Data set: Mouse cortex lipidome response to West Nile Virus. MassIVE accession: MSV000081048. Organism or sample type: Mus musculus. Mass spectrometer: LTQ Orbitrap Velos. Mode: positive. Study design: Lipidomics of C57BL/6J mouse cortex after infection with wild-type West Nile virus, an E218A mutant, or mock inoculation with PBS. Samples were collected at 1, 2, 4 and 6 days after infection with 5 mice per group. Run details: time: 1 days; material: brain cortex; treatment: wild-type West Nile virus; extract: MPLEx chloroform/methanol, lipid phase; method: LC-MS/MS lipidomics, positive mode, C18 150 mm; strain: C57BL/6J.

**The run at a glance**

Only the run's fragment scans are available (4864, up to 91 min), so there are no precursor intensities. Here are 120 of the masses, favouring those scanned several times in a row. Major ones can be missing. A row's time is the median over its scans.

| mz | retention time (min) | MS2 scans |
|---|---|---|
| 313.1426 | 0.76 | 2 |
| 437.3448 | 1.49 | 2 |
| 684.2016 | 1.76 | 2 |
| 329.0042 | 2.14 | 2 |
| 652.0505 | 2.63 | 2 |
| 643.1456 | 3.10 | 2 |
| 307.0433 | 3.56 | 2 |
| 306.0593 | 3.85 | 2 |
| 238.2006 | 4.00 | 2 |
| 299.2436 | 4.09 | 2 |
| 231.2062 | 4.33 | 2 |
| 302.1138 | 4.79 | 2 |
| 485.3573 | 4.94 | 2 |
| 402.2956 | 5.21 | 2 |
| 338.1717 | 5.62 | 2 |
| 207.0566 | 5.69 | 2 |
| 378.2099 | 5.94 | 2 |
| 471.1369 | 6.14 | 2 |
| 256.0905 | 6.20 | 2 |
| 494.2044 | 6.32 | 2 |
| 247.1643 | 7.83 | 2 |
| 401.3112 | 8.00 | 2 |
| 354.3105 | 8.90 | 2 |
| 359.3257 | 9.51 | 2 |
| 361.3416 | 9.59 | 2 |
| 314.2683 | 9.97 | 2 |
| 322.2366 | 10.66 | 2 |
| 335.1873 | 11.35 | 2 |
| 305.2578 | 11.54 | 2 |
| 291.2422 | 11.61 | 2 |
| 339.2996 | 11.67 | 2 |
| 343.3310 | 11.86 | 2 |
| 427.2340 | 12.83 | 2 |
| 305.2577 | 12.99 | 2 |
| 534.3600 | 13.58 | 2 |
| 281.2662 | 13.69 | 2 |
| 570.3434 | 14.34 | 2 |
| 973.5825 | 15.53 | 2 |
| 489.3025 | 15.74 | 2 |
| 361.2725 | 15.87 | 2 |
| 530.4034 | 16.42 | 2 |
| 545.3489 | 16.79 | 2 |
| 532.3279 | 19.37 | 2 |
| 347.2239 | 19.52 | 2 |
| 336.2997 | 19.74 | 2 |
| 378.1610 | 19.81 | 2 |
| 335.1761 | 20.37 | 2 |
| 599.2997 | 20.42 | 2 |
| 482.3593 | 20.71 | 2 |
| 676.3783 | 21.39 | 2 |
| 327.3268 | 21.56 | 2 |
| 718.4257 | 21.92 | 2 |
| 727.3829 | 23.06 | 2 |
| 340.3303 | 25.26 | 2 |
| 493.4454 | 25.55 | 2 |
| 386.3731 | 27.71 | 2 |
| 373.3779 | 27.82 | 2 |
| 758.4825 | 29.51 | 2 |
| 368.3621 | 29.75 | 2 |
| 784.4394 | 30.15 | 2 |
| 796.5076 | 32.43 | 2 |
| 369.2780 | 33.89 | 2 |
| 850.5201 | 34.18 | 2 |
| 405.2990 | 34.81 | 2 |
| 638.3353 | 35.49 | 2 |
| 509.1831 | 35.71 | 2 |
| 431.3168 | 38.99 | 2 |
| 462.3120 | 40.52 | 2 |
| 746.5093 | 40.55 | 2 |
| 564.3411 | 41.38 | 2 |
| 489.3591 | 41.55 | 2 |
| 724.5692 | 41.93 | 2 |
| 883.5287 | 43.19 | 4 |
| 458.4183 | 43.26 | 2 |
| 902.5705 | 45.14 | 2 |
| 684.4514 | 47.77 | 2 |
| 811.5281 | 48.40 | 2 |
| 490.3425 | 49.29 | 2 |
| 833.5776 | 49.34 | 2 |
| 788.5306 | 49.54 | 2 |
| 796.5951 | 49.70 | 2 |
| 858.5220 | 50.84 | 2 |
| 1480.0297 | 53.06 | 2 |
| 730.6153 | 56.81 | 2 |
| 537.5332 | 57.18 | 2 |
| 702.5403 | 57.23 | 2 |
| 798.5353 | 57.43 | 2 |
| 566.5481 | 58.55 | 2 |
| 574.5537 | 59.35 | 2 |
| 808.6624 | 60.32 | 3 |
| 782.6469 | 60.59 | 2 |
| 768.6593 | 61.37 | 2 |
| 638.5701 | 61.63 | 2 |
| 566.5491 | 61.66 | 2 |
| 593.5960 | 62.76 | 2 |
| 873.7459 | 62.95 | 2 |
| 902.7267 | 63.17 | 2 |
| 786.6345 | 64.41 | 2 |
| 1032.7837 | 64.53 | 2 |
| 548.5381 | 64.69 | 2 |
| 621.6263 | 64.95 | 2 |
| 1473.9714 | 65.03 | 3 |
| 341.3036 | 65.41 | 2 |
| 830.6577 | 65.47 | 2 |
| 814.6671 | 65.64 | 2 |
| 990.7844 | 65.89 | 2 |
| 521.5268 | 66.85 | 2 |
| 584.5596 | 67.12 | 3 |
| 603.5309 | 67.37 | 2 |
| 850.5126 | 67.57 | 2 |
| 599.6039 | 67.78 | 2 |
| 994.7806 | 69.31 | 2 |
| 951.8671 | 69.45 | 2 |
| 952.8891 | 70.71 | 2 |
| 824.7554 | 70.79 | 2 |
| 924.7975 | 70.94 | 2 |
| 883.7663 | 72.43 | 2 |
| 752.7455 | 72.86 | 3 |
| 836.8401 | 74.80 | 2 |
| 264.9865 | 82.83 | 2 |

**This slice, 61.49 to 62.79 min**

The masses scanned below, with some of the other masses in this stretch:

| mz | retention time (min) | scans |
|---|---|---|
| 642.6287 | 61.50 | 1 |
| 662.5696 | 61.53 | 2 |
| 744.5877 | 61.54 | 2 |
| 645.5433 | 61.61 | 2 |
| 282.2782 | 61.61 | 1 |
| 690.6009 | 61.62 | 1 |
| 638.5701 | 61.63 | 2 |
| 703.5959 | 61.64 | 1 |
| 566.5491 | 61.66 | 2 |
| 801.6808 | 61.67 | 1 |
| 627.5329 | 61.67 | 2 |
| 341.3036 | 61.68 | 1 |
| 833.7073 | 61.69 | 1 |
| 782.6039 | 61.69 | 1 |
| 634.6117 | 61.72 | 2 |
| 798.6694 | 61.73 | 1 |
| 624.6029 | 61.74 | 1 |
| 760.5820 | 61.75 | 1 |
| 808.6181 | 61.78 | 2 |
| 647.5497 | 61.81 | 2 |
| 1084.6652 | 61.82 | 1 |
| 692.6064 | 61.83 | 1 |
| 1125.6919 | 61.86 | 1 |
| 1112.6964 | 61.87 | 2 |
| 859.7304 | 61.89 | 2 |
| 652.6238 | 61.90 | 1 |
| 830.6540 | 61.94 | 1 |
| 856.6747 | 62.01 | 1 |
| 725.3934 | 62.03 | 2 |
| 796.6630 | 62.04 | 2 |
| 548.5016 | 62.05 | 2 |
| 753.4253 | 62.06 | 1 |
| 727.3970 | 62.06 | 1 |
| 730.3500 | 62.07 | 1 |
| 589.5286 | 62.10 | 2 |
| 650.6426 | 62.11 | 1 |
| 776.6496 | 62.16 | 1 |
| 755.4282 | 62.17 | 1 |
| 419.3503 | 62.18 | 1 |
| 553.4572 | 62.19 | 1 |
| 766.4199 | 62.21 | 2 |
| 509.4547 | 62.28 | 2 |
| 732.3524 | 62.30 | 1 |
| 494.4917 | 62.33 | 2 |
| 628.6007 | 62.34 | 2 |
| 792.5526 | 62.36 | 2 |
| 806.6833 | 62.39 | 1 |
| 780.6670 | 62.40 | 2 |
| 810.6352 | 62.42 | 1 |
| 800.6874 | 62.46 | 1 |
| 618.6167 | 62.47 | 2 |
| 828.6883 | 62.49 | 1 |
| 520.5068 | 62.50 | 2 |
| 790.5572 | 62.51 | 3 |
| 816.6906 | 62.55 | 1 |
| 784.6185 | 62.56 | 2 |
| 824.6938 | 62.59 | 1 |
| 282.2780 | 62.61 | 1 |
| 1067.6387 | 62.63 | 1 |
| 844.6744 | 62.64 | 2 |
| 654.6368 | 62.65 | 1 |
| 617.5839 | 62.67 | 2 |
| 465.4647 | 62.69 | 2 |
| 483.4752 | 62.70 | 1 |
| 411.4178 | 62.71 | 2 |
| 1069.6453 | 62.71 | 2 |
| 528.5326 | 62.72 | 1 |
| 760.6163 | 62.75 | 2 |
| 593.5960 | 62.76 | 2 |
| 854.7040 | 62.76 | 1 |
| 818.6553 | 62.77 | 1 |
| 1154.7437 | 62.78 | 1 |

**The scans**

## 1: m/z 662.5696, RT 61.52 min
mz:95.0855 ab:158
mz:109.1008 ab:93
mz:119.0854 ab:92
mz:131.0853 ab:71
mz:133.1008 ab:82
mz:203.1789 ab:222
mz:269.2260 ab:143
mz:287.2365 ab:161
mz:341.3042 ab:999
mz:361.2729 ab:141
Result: C41H72O5, seen as [M+NH4]+: DG 18:0_20:4.
Peak formulas, by exact mass: 95.0855: C7H11+; 109.1008: C8H13+; 119.0854: C9H11+; 131.0853: C10H11+; 133.1008: C10H13+; 203.1789: C15H23+; 269.2260: C20H29+; 287.2365: C20H31O+; 341.3042: C21H41O3+; 361.2729: C23H37O3+

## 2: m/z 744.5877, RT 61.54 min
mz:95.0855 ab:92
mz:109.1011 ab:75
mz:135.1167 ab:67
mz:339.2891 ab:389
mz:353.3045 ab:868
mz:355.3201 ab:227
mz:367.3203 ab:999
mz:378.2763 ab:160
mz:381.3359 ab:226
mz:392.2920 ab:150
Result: Likely formula C42H82NO7P ([M+H]+, ion C42H83NO7P+). (p = 0.98).
Peak formulas, by exact mass: 95.0855: C7H11+; 109.1011: C8H13+; 135.1167: C10H15+; 339.2891: C21H39O3+; 353.3045: C22H41O3+; 355.3201: C22H43O3+; 367.3203: C23H43O3+; 378.2763: C19H41NO4P+; 381.3359: C24H45O3+; 392.2920: C20H43NO4P+

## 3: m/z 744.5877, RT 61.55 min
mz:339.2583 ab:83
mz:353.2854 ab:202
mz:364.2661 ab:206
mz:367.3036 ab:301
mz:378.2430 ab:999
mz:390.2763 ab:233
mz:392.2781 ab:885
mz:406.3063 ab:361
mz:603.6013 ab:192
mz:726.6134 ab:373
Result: Tentative composition C42H83NO7P+.

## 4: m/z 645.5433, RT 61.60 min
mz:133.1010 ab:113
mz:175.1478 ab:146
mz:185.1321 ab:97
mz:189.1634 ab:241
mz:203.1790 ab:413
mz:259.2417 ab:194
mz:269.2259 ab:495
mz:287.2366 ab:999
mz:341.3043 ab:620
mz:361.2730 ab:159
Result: Appears at about the same time as scan 1, and the two masses fit one molecule, C41H72O5, as [M+NH4]+ there and [M+H]+ here. That would make the ion C41H73O5+.
Peak formulas, by exact mass: 133.1010: C10H13+; 175.1478: C13H19+; 185.1321: C14H17+; 189.1634: C14H21+; 203.1790: C15H23+; 259.2417: C19H31+; 269.2259: C20H29+; 287.2366: C20H31O+; 341.3043: C21H41O3+; 361.2730: C23H37O3+

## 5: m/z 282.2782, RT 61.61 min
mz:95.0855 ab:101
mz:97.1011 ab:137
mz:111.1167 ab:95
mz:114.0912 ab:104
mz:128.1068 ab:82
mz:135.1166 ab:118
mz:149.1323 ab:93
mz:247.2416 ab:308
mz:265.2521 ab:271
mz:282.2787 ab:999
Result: The ion is C18H36NO+. (p = 1.00).
Peak formulas, by exact mass: 95.0855: C7H11+; 97.1011: C7H13+; 111.1167: C8H15+; 114.0912: C6H12NO+; 128.1068: C7H14NO+; 135.1166: C10H15+; 149.1323: C11H17+; 247.2416: C18H31+ loss of H2O + NH3; 265.2521: C18H33O+ loss of NH3; 282.2787: precursor

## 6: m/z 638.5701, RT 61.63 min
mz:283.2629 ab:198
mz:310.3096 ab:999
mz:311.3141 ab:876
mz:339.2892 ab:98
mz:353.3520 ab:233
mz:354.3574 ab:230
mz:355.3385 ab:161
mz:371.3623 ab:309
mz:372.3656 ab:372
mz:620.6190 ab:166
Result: Tentative composition C39H76NO5+.

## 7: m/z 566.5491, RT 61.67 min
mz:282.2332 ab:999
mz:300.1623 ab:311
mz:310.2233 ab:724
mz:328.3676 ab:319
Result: The ion is C36H72NO3+. This scan alone may not settle the call.

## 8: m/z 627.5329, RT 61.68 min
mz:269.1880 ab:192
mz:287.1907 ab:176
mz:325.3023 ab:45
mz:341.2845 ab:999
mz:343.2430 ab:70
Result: Tentative composition C41H71O4+.
Peak formulas, by exact mass: 341.2845: C24H37O+; 343.2430: C26H31+

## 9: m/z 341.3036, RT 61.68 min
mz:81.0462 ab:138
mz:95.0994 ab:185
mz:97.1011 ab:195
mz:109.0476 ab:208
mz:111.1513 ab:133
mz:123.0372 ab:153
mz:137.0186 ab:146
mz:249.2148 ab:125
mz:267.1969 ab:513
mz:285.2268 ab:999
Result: Tentative composition C21H41O3+. Much of the strong signal is not assigned to this ion.

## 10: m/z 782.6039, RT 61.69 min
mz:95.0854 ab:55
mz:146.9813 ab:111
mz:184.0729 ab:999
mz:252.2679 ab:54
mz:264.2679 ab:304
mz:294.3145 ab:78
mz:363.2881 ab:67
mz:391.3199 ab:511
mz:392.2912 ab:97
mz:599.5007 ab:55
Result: Tentative composition C45H85NO7P+. (p = 0.77).
Peak formulas, by exact mass: 95.0854: C7H11+; 184.0729: C5H15NO4P+; 252.2679: C17H34N+; 264.2679: C18H34N+; 294.3145: C20H40N+; 363.2881: C23H39O3+; 391.3199: C25H43O3+; 392.2912: C20H43NO4P+; 599.5007: C39H67O4+

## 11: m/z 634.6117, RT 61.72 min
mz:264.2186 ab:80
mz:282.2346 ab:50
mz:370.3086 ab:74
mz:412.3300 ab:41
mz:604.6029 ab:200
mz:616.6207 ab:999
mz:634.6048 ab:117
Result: The ion is C41H80NO3+. This scan alone may not settle the call. Much of the strong signal is not assigned to this ion.

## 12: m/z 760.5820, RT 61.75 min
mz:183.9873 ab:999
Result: The ion is C42H83NO8P+.

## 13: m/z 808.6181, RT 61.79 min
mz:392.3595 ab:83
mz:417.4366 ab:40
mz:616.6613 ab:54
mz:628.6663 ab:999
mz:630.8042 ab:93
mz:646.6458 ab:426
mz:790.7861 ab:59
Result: The ion is C47H87NO7P+. This scan alone may not settle the call. Much of the strong signal is not assigned to this ion.

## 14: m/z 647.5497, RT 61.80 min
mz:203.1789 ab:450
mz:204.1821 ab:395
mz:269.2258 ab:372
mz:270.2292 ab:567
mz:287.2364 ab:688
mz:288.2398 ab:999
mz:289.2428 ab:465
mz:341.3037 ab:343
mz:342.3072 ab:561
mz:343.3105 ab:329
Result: No formula scored well. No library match.

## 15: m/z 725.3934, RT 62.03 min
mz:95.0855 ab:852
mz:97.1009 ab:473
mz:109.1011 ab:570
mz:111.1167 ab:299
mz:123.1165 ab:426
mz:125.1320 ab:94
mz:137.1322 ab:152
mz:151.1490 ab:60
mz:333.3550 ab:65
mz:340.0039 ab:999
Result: Small ions: 137.1322 C10H17+, 125.1320 C9H17+, 123.1165 C9H15+, 111.1167 C8H15+, 109.1011 C8H13+, 97.1009 C7H13+, 95.0855 C7H11+. No formula scored well. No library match.

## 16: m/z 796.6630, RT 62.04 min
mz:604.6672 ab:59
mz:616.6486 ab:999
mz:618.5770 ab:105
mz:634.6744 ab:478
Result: The ion is C47H90NO8+. (p = 0.98) Likely class: Sphingolipids. This scan alone may not settle the call.

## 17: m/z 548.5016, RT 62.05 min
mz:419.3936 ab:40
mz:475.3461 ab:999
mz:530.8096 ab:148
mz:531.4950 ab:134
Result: Tentative composition C35H66NO3+. This scan alone may not settle the call. Much of the strong signal is not assigned to this ion.

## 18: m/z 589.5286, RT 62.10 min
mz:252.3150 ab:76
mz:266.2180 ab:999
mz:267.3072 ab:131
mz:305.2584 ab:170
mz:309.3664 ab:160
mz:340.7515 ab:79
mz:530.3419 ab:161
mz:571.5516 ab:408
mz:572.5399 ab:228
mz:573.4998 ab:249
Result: Tentative composition C37H69N2O3+. Another ion of the same compound would help confirm this.

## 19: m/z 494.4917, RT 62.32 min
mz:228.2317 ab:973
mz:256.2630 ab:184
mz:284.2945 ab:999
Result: The ion is C32H64NO2+. (p = 0.99).
Chance of each structure for C32H63NO2 [M+H]+: 0.07 CCCCCCCCCCCCCCCCCC(=O)NC(=O)CCCCCCCCCCCCC (in silico); 0.06 CCCCCCCCCCCCCC=CC(O)C(C)NC(=O)CCCCCCCCCCCCC (in silico); 0.87 not listed
Peak formulas, by exact mass: 228.2317: C14H30NO+; 256.2630: C16H34NO+; 284.2945: C18H38NO+

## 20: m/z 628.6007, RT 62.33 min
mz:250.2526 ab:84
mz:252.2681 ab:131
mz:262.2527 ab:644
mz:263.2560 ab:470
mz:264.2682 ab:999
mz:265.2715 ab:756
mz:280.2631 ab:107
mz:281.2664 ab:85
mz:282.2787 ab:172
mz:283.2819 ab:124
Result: [M+H-H2O]+ of Cer 42:3;O2, C42H79NO3 (rule-based lipid annotation).
Peak formulas, by exact mass: 250.2526: C17H32N+; 252.2681: C17H34N+; 262.2527: C18H32N+; 264.2682: C18H34N+; 280.2631: C18H34NO+; 282.2787: C18H36NO+

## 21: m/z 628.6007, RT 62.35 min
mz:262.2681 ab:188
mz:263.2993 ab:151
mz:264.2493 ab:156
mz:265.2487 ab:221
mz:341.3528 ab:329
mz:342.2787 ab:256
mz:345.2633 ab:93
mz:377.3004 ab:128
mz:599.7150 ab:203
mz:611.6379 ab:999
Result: The ion is C42H78NO2+. This scan alone may not settle the call. Much of the strong signal is not assigned to this ion.

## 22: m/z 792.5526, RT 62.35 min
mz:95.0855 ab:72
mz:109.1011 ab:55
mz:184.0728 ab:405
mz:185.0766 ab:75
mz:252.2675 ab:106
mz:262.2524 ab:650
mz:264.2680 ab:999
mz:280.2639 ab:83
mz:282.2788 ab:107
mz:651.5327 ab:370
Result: The ion is C45H79NO8P+. (p = 1.00).
Peak formulas, by exact mass: 95.0855: C7H11+; 109.1011: C8H13+; 184.0728: C5H15NO4P+; 252.2675: C17H34N+; 262.2524: C18H32N+; 264.2680: C18H34N+; 280.2639: C18H34NO+; 282.2788: C18H36NO+; 651.5327: C43H71O4+

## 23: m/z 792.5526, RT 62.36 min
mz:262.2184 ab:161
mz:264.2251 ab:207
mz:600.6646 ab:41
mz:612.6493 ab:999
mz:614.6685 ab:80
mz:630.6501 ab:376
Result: The ion is C45H79NO8P+. This scan alone may not settle the call. Much of the strong signal is not assigned to this ion.

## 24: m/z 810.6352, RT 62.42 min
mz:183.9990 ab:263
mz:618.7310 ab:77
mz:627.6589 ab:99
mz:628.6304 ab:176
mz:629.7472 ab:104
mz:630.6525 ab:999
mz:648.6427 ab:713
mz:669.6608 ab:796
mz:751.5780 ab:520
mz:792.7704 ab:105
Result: Tentative composition C47H89NO7P+. This scan alone may not settle the call.

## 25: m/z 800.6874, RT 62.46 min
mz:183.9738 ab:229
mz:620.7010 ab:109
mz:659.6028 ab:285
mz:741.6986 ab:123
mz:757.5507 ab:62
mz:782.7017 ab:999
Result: Tentative composition C47H92NO8+. What was isolated is the M+2 isotope of that ion.

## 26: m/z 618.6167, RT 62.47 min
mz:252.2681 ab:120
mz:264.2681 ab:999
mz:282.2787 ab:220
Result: The fragments point to ceramide: Cer 18:1;O2/23:0, C41H81NO3, [M+H-H2O]+.
Peak formulas, by exact mass: 252.2681: C17H34N+; 264.2681: C18H34N+; 282.2787: C18H36NO+

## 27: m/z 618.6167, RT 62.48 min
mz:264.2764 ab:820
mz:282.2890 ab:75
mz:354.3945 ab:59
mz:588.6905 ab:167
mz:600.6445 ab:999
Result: Tentative composition C41H80NO2+. Much of the strong signal is not assigned to this ion.

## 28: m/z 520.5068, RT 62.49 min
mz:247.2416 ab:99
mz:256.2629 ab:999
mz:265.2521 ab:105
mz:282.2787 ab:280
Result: Tentatively N-hexadecanoyloctadec-9-enamide, CCCCCCCCC=CCCCCCCCC(=O)NC(=O)CCCCCCCCCCCCCCC or a related isomer (C34H65NO2, [M+H]+). (p = 0.61).
Peak formulas, by exact mass: 247.2416: C18H31+; 256.2629: C16H34NO+; 265.2521: C18H33O+; 282.2787: C18H36NO+

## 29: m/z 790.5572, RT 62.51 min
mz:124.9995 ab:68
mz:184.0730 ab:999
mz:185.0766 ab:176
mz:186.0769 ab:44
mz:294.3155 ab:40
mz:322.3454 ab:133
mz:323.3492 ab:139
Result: Likely formula C42H80NO10P ([M+H]+, ion C42H81NO10P+). (p = 0.90).
Peak formulas, by exact mass: 124.9995: C2H6O4P+; 184.0730: C5H15NO4P+; 294.3155: C20H40N+; 322.3454: C22H44N+

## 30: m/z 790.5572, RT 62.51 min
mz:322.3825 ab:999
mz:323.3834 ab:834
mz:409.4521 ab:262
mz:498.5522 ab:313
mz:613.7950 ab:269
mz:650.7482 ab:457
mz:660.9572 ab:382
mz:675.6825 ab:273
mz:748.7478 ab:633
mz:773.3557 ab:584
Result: The ion is C42H81NO10P+. This scan alone may not settle the call. Much of the strong signal is not assigned to this ion.

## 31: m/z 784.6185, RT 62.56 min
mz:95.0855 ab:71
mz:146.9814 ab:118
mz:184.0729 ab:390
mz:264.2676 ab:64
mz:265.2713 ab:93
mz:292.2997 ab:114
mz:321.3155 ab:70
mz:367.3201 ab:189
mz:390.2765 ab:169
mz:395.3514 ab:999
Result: Likely formula C45H86NO7P ([M+H]+, ion C45H87NO7P+). (p = 0.97).
Peak formulas, by exact mass: 95.0855: C7H11+; 184.0729: C5H15NO4P+; 264.2676: C18H34N+; 292.2997: C20H38N+; 321.3155: C22H41O+; 367.3201: C23H43O3+; 390.2765: C20H41NO4P+; 395.3514: C25H47O3+

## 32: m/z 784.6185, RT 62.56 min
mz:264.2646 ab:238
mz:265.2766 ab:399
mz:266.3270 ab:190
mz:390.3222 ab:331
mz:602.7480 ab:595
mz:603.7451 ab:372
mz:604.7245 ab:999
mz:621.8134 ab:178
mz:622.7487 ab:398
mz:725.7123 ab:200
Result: Tentative composition C45H87NO7P+. Much of the strong signal is not assigned to this ion.

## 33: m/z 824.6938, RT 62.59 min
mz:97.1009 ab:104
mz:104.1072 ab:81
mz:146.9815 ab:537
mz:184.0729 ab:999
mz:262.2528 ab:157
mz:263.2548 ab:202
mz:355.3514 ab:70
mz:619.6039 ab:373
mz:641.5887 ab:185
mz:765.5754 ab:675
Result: Small ions: 104.1072 C5H14NO+, 97.1009 C7H13+. No formula scored well. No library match.

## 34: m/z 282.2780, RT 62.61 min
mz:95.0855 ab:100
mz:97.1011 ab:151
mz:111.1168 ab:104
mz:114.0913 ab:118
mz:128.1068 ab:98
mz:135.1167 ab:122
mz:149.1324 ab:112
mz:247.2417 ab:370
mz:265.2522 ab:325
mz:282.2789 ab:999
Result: A weak lead: FA 18:1 amide, C18H35NO, [M+H]+. (p = 0.53).
Peak formulas, by exact mass: 95.0855: C7H11+; 97.1011: C7H13+; 111.1168: C8H15+; 114.0913: C6H12NO+; 128.1068: C7H14NO+; 135.1167: C10H15+; 149.1324: C11H17+; 247.2417: C18H31+ loss of H2O + NH3; 265.2522: C18H33O+ loss of NH3; 282.2789: precursor

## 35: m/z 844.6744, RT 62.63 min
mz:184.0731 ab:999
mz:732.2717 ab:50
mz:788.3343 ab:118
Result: Level 3: PC 40:1 | C48H94NO8P | [M+H]+.
Peak formulas, by exact mass: 184.0731: C5H15NO4P+

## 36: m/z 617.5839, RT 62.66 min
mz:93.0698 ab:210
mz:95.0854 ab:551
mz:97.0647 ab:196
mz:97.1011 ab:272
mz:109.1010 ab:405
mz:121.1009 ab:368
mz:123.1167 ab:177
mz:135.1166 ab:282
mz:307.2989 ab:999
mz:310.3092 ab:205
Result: Formula only (level 4): C41H76O3, [M+H]+.
Peak formulas, by exact mass: 93.0698: C7H9+; 95.0854: C7H11+; 97.0647: C6H9O+; 97.1011: C7H13+; 109.1010: C8H13+; 121.1009: C9H13+; 123.1167: C9H15+; 135.1166: C10H15+; 307.2989: C21H39O+

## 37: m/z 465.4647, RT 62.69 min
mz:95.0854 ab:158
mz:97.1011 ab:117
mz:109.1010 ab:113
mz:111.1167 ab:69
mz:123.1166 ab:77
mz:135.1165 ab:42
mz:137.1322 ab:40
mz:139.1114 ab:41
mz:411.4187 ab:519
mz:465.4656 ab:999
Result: Tentative formulas, best first: C31H61O2+, score 0.90. If C31H61O2+: assigned product ions: 411.4187 C27H55O2+, 139.1114 C9H15O+, 137.1322 C10H17+, 135.1165 C10H15+, 123.1166 C9H15+, 111.1167 C8H15+, 109.1010 C8H13+, 97.1011 C7H13+, 95.0854 C7H11+. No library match.

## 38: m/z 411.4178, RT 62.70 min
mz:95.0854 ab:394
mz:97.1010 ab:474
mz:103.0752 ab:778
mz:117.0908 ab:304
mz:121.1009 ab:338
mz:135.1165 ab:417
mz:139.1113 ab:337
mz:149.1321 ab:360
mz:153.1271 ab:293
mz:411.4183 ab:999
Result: The ion is C27H55O2+. (p = 0.91).
Peak formulas, by exact mass: 95.0854: C7H11+; 97.1010: C7H13+; 103.0752: C5H11O2+; 117.0908: C6H13O2+; 121.1009: C9H13+; 135.1165: C10H15+; 139.1113: C9H15O+; 149.1321: C11H17+; 153.1271: C10H17O+; 411.4183: precursor

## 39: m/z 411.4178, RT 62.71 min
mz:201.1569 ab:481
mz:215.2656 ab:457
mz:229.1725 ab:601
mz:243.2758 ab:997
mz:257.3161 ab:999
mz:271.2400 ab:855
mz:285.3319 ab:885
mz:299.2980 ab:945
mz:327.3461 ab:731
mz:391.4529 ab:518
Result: Tentative composition C27H55O2+. This scan alone may not settle the call. Much of the strong signal is not assigned to this ion.

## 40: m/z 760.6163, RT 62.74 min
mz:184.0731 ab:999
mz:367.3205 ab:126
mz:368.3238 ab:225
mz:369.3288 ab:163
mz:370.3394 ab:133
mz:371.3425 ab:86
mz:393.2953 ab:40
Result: ether phosphatidylcholine; PC O-35:1; C43H86NO7P; [M+H]+.
Peak formulas, by exact mass: 184.0731: C5H15NO4P+; 367.3205: C23H43O3+

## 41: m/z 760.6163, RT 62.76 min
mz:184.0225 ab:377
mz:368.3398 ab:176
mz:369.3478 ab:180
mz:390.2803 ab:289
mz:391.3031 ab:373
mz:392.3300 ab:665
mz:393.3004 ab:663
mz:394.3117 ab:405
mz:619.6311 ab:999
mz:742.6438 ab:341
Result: Likely formula C43H86NO7P ([M+H]+, ion C43H87NO7P+). This scan alone may not settle the call. (p = 0.84).
Peak formulas, by exact mass: 393.3004: C24H41O4+; 394.3117: C27H40NO+

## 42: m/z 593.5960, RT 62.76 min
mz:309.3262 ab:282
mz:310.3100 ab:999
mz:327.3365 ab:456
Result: [M+H]+ of C38H76N2O2; probably CCCCCCCCCCCCCCCCCC(=O)NCCNC(=O)CCCCCCCCCCCCCCCCC or a near isomer. (p = 0.75). Likely class: Fatty Acyls.
Peak formulas, by exact mass: 309.3262: C20H41N2+; 310.3100: C20H40NO+; 327.3365: C20H43N2O+

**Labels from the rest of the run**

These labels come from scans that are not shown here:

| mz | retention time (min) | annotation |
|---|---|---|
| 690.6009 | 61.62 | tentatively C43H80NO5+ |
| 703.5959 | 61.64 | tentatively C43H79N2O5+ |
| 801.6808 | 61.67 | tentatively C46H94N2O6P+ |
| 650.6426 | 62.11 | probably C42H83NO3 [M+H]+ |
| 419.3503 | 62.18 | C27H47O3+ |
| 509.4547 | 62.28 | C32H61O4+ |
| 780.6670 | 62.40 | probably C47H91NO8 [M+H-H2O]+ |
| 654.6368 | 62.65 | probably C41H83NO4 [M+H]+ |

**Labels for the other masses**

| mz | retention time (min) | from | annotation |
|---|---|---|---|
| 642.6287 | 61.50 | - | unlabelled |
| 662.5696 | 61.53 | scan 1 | putatively DG 18:0_20:4, C41H72O5 [M+NH4]+ |
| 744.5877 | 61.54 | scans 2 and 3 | probably C42H82NO7P [M+H]+ |
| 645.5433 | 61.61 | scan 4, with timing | probably [M+H]+ of the molecule that gives 662.5696 (putatively DG 18:0_20:4) |
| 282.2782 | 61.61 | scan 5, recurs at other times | C18H36NO+ (perhaps background, or a peak's tail) |
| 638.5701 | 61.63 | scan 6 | tentatively C39H76NO5+ |
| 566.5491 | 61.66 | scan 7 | probably C36H72NO3+ |
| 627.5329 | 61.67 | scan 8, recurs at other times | tentatively C41H71O4+ (perhaps background, or a peak's tail) |
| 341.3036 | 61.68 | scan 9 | tentatively C21H41O3+ (the spectrum may be mixed) |
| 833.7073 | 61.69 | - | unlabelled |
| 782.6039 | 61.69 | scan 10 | tentatively C45H85NO7P+ |
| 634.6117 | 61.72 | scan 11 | probably C41H80NO3+ (the spectrum may be mixed) |
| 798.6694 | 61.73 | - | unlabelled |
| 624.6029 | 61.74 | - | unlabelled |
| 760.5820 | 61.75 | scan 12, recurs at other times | probably C42H83NO8P+ (perhaps background, or a peak's tail) |
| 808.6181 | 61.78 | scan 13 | probably C47H87NO7P+ (the spectrum may be mixed) |
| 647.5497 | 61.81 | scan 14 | unlabelled |
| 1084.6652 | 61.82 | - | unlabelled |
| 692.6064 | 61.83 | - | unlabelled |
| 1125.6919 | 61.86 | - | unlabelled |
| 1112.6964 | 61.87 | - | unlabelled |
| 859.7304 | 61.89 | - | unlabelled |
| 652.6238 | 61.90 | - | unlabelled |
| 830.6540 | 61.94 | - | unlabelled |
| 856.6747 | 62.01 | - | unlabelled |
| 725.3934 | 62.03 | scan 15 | unlabelled |
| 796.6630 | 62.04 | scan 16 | probably C47H90NO8+ |
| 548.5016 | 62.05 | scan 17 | tentatively C35H66NO3+ (the spectrum may be mixed) |
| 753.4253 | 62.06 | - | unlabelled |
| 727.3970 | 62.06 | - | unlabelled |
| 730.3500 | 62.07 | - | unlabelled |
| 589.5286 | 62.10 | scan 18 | tentatively C37H69N2O3+ |
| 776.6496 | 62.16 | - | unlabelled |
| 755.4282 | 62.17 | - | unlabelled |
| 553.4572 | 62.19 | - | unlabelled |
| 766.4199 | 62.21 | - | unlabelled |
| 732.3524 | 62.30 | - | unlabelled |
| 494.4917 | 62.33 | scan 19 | C32H64NO2+ |
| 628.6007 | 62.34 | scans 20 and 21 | Cer 42:3;O2, C42H79NO3 [M+H-H2O]+ |
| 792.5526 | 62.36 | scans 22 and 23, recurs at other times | C45H79NO8P+ (perhaps background, or a peak's tail) |
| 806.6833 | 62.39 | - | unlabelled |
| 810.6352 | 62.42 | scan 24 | tentatively C47H89NO7P+ |
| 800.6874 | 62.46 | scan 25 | perhaps an isotope peak of C47H92NO8+ |
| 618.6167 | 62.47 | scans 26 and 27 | Cer 18:1;O2/23:0, C41H81NO3 [M+H-H2O]+ |
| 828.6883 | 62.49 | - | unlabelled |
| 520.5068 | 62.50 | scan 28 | tentatively N-hexadecanoyloctadec-9-enamide or an isomer, C34H65NO2 [M+H]+, usually a lab contaminant |
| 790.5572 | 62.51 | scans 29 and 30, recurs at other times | probably C42H80NO10P [M+H]+ (perhaps background, or a peak's tail) |
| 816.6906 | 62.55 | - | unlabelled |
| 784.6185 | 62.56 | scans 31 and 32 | probably C45H86NO7P [M+H]+ |
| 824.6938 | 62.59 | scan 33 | unlabelled |
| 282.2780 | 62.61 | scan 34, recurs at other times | tentatively FA 18:1 amide, C18H35NO [M+H]+, usually a lab contaminant (perhaps background, or a peak's tail) |
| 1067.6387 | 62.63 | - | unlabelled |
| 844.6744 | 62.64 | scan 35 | PC 40:1, C48H94NO8P [M+H]+ |
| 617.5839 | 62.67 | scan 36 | probably C41H76O3 [M+H]+ |
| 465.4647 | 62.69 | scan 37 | unlabelled |
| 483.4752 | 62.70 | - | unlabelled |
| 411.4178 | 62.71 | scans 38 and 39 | C27H55O2+ |
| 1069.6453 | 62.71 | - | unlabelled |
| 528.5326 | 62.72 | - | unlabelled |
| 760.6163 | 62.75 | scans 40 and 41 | PC O-35:1, C43H86NO7P [M+H]+ |
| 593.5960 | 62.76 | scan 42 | likely CCCCCCCCCCCCCCCCCC(=O)NCCNC(=O)CCCCCCCCCCCCCCCCC or an isomer, C38H76N2O2 [M+H]+, usually a lab contaminant |
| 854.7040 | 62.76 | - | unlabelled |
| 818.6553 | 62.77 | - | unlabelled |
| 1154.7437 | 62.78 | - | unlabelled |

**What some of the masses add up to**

- At 61.53 min, 2 masses probably come from one molecule, putatively DG 18:0_20:4 (C41H72O5): 662.5696 [M+NH4]+ and 645.5433 [M+H]+.